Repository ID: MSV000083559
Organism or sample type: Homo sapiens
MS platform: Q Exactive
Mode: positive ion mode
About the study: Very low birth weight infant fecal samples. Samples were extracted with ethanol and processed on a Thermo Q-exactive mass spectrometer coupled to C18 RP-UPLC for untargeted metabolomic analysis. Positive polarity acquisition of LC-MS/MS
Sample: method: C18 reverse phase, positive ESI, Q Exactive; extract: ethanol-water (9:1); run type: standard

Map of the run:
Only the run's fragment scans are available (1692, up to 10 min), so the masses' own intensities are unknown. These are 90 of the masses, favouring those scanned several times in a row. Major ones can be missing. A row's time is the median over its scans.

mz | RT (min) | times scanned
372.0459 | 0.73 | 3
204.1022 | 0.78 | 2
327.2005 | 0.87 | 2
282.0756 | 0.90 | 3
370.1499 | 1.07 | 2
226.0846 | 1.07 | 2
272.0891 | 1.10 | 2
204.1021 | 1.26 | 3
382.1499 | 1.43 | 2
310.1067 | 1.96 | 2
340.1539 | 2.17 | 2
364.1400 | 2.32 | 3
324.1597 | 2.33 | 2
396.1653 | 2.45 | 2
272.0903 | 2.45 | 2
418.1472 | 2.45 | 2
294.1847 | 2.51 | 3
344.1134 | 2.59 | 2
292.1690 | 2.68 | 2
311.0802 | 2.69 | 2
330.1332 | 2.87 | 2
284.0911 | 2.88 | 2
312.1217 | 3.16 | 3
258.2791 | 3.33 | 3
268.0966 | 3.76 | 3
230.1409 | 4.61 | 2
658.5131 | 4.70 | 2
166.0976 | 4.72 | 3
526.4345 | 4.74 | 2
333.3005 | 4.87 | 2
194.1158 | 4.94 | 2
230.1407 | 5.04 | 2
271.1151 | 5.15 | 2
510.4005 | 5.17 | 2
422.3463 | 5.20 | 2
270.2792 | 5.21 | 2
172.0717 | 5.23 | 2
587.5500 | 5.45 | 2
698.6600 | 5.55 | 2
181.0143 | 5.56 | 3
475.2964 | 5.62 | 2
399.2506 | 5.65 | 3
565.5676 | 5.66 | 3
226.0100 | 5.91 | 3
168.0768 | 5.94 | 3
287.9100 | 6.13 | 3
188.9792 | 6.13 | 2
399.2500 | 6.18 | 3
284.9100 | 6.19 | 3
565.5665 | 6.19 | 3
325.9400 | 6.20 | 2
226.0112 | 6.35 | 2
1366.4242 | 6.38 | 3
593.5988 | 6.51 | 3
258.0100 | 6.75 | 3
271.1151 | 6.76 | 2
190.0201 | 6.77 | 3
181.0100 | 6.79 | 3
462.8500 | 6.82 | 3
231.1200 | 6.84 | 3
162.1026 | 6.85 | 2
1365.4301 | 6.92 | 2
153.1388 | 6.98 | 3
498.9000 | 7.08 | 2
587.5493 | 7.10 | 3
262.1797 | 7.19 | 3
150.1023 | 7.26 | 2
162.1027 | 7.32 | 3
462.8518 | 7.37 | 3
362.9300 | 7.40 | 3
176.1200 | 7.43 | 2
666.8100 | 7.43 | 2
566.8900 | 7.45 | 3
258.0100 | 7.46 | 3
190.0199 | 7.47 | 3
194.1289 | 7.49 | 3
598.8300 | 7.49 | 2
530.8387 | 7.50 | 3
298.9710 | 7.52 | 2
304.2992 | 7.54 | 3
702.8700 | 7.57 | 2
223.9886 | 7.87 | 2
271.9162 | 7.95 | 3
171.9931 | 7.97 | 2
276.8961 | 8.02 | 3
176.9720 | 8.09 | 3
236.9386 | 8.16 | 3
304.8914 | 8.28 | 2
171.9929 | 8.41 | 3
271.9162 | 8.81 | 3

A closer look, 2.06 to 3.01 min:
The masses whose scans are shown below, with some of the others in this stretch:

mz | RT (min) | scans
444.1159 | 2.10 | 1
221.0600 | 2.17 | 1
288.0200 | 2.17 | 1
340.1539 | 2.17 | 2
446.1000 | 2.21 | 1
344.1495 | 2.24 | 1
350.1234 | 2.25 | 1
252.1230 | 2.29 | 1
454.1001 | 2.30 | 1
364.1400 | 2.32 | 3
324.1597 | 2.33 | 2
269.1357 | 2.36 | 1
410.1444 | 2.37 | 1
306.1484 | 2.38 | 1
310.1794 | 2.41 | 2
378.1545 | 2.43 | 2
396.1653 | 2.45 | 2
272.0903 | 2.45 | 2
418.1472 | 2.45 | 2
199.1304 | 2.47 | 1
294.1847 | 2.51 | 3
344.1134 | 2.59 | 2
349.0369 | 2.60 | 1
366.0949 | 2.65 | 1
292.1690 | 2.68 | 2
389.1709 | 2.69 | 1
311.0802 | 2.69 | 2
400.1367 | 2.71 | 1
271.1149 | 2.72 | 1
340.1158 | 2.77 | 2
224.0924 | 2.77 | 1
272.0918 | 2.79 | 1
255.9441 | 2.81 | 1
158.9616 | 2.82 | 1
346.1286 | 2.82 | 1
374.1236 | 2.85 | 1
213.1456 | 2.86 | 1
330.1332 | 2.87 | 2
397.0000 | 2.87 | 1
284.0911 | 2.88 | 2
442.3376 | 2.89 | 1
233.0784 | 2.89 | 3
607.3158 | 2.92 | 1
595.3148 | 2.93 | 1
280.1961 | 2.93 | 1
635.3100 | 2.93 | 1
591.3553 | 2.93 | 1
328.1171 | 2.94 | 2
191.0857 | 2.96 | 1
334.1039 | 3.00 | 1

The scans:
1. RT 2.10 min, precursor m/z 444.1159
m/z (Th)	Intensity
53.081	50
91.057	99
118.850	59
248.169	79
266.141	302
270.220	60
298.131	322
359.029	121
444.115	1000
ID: Candidate ion formulas, none certain: C15H26NO12S+, score 0.31. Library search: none.

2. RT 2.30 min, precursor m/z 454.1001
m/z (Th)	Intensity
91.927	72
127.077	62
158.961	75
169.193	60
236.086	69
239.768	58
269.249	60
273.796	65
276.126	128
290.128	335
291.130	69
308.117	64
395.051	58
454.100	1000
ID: [M+H]+ of C21H19N5O3S2; best candidate, uncertain: Cc1ccc(-n2[nH]c(C)c(C=Nc3ccc(S(=O)(=O)Nc4nccs4)cc3)c2=O)cc1. Confidence 0.60.
Possible structures for C21H19N5O3S2 [M+H]+ (probability):
Cc1ccc(-n2[nH]c(C)c(C=Nc3ccc(S(=O)(=O)Nc4nccs4)cc3)c2=O)cc1 60%
other 40%
Annotated peaks:
236.086: C11H14N3OS+
276.126: C16H14N5+
290.128: C18H16N3O+
395.051: C20H15N2O3S2+ (loss of CH5N3)
454.100: C21H20N5O3S2+ precursor

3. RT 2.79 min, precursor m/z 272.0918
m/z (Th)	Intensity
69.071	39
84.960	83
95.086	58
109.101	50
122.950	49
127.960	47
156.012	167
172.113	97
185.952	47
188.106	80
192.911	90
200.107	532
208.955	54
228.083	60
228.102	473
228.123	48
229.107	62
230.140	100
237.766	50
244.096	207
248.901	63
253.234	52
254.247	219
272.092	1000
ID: Best ion formula, uncertain: C15H14NO4+. Confidence 0.53.
Annotated peaks:
69.071: C5H9+
172.113: C12H14N+ (loss of C3O4)
188.106: C12H14NO+ (loss of C3O3)
200.107: C13H14NO+ (loss of C2O3)
228.102: C14H14NO2+ (loss of CO2)
244.096: C14H14NO3+ (loss of CO)
272.092: C15H14NO4+ precursor

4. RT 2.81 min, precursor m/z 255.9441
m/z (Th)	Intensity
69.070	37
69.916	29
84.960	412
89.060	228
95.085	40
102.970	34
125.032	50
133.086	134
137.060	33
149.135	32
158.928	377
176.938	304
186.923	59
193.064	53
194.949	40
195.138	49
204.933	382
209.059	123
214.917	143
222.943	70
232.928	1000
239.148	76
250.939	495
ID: Reads as inorganic or metal-containing ion. Confidence 0.80.

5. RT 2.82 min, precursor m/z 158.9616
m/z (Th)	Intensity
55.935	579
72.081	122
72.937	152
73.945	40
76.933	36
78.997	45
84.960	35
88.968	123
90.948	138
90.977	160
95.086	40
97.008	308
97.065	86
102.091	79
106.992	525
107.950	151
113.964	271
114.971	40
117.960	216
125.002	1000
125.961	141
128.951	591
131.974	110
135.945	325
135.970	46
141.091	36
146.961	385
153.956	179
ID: Reads as salt cluster ion. Confidence 0.80.

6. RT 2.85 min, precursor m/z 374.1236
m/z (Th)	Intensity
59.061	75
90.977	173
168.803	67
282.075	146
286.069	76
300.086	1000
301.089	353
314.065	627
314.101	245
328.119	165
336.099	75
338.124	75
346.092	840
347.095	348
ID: Ion C19H20NO7+, likely [M+H]+ of C19H19NO7; structure open. Confidence 0.77.
Annotated peaks:
282.075: C16H12NO4+ (loss of C3H8O3)
286.069: C15H12NO5+ (loss of C4H8O2)
300.086: C16H14NO5+ (loss of C3H6O2)
314.065: C16H12NO6+ (loss of C3H8O)
314.101: C17H16NO5+ (loss of C2H4O2)
328.119: C18H18NO5+ (loss of CH2O2)
346.092: C17H16NO7+ (loss of C2H4)

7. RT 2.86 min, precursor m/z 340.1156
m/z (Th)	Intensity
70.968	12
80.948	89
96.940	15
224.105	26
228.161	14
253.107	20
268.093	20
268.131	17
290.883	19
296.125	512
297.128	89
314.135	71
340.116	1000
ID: Ion C17H19NNaO5+, likely [M+Na]+ of C17H19NO5; structure open. Another ion of the same compound would help confirm this. Confidence 0.81.
Annotated peaks:
224.105: C13H15NNaO+
296.125: C16H19NNaO3+ (loss of CO2)
340.116: C17H19NNaO5+ precursor

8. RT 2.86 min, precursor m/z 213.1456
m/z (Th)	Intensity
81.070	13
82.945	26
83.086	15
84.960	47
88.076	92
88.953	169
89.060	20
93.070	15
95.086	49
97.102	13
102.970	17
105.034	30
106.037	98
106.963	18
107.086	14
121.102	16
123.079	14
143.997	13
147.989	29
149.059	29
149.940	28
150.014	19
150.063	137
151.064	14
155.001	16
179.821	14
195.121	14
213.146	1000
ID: Best ion formula, uncertain: C10H22NaO3+. Another ion of the same compound would help confirm this.

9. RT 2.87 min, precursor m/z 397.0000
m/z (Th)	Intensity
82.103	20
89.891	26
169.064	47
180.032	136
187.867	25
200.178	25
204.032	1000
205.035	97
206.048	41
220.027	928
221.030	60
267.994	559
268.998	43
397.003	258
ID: Candidate ion formulas, none certain: C11H13N2O10S2+, score 0.08. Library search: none.

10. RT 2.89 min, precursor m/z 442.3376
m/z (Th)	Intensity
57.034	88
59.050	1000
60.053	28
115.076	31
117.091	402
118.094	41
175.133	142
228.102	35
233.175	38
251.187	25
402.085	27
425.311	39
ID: Likely PPG (7), CC(O)COC(C)COC(C)COC(C)COC(C)COC(C)COC(C)CO (C21H44O8, [M+NH4]+). Confidence 0.86.
Possible structures for C21H44O8 [M+NH4]+ (probability):
PPG (7), CC(O)COC(C)COC(C)COC(C)COC(C)COC(C)COC(C)CO 86%
CC(O)COCC(C)OCC(C)OCC(C)OCC(C)OCC(C)OCC(C)O 3%
other 11%
Annotated peaks:
57.034: C3H5O+
59.050: C3H7O+
117.091: C6H13O2+
175.133: C9H19O3+

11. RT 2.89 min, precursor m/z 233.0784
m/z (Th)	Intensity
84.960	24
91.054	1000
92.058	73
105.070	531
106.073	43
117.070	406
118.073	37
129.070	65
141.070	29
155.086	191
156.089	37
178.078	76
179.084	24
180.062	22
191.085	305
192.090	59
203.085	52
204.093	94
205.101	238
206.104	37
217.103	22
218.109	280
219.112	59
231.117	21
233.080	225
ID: Best ion formula, uncertain: C11H14NaO4+. Confidence 0.51.
Annotated peaks:
91.054: C7H7+
105.070: C8H9+
117.070: C9H9+
129.070: C10H9+
233.080: C11H14NaO4+ precursor

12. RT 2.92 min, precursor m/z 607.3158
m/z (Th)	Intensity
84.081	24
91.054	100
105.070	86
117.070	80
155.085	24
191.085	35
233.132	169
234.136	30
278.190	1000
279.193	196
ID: By mass alone: 117.070 C9H9+, 105.070 C8H9+, 91.054 C7H7+. No formula scored well. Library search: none.

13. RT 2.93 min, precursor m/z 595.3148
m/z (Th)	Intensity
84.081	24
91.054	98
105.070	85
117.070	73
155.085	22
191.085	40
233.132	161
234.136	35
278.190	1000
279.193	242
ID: By mass alone: 117.070 C9H9+, 105.070 C8H9+, 91.054 C7H7+. No formula scored well. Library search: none.

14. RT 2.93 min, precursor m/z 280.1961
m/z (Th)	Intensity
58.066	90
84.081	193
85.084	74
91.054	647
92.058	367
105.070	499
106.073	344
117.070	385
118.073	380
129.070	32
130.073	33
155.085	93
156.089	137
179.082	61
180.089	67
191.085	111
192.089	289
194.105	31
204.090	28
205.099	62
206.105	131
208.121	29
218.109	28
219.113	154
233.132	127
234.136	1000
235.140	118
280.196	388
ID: By mass alone: 58.066 C3H8N+. No formula scored well. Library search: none.

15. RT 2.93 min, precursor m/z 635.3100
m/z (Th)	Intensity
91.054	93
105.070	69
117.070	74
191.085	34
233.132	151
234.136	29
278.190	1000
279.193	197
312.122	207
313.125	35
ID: By mass alone: 117.070 C9H9+, 105.070 C8H9+, 91.054 C7H7+. No formula scored well. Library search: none.

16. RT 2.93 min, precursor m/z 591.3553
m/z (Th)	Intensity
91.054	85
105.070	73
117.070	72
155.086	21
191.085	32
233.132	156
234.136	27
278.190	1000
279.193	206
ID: By mass alone: 117.070 C9H9+, 105.070 C8H9+, 91.054 C7H7+. No formula scored well. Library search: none.

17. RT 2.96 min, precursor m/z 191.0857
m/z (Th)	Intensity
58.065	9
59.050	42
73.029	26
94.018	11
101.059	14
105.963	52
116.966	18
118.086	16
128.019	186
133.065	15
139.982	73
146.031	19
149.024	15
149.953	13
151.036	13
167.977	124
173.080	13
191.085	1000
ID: Best ion formula, uncertain: C15H11+. Possibly formed in the source.

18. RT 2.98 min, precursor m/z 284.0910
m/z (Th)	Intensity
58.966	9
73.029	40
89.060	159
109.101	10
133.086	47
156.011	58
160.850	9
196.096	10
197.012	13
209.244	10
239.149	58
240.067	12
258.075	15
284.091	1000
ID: Best ion formula, uncertain: C16H14NO4+. Another ion of the same compound would help confirm this.

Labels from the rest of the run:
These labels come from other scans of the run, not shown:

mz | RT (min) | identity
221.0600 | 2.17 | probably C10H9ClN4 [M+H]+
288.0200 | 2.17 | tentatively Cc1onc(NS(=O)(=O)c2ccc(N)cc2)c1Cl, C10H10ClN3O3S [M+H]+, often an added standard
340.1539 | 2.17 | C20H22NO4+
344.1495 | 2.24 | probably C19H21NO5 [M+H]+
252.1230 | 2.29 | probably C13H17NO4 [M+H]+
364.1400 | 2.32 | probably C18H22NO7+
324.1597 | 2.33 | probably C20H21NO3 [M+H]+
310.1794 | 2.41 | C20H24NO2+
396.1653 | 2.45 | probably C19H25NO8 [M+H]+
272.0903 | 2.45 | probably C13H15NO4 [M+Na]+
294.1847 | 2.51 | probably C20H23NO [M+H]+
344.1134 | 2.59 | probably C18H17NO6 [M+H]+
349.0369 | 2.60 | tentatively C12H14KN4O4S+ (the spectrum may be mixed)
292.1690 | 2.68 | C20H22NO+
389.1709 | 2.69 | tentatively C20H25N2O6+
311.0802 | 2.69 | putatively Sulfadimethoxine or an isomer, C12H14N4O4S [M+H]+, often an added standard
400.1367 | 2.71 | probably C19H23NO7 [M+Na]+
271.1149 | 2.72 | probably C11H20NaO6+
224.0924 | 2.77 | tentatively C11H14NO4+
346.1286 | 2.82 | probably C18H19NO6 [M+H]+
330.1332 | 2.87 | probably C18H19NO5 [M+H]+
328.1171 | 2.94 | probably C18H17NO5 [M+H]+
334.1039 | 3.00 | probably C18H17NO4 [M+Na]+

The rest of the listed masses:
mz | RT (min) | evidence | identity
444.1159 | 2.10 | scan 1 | not assigned
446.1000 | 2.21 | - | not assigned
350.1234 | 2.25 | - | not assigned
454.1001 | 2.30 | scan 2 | tentatively Cc1ccc(-n2[nH]c(C)c(C=Nc3ccc(S(=O)(=O)Nc4nccs4)cc3)c2=O)cc1, C21H19N5O3S2 [M+H]+
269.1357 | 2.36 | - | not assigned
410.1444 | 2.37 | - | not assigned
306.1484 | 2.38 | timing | probably [M+H-H2O]+ of the molecule that gives 324.1597 (C20H21NO3)
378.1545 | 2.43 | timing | probably [M+H-H2O]+ of the molecule that gives 396.1653 (C19H25NO8)
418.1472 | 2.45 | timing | probably [M+Na]+ of the molecule that gives 396.1653 (C19H25NO8)
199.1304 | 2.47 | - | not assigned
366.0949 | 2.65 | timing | probably [M+Na]+ of the molecule that gives 344.1134 (C18H17NO6)
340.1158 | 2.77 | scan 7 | probably C17H19NO5 [M+Na]+
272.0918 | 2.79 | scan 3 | tentatively C15H14NO4+
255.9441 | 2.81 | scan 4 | probably an inorganic or metal-containing ion
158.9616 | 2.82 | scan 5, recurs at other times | probably a salt cluster ion (perhaps background, or a peak's tail)
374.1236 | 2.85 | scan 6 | probably C19H19NO7 [M+H]+
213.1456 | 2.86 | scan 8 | tentatively C10H22NaO3+
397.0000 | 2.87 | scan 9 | not assigned
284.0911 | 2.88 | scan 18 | tentatively C16H14NO4+
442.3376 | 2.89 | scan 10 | likely PPG (7), C21H44O8 [M+NH4]+, usually a lab contaminant
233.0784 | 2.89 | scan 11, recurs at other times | tentatively C11H14NaO4+ (perhaps background, or a peak's tail)
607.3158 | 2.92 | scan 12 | not assigned
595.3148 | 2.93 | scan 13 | not assigned
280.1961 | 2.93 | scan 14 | not assigned
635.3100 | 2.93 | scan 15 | not assigned
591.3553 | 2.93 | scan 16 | not assigned
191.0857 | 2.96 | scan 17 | tentatively C15H11+

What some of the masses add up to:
- At 2.33 min, 2 masses probably come from one molecule, C20H21NO3: 324.1597 [M+H]+ and 306.1484 [M+H-H2O]+.
- At 2.45 min, 3 masses probably come from one molecule, C19H25NO8: 396.1653 [M+H]+, 418.1472 [M+Na]+ and 378.1545 [M+H-H2O]+.
- At 2.59 min, 2 masses probably come from one molecule, C18H17NO6: 344.1134 [M+H]+ and 366.0949 [M+Na]+.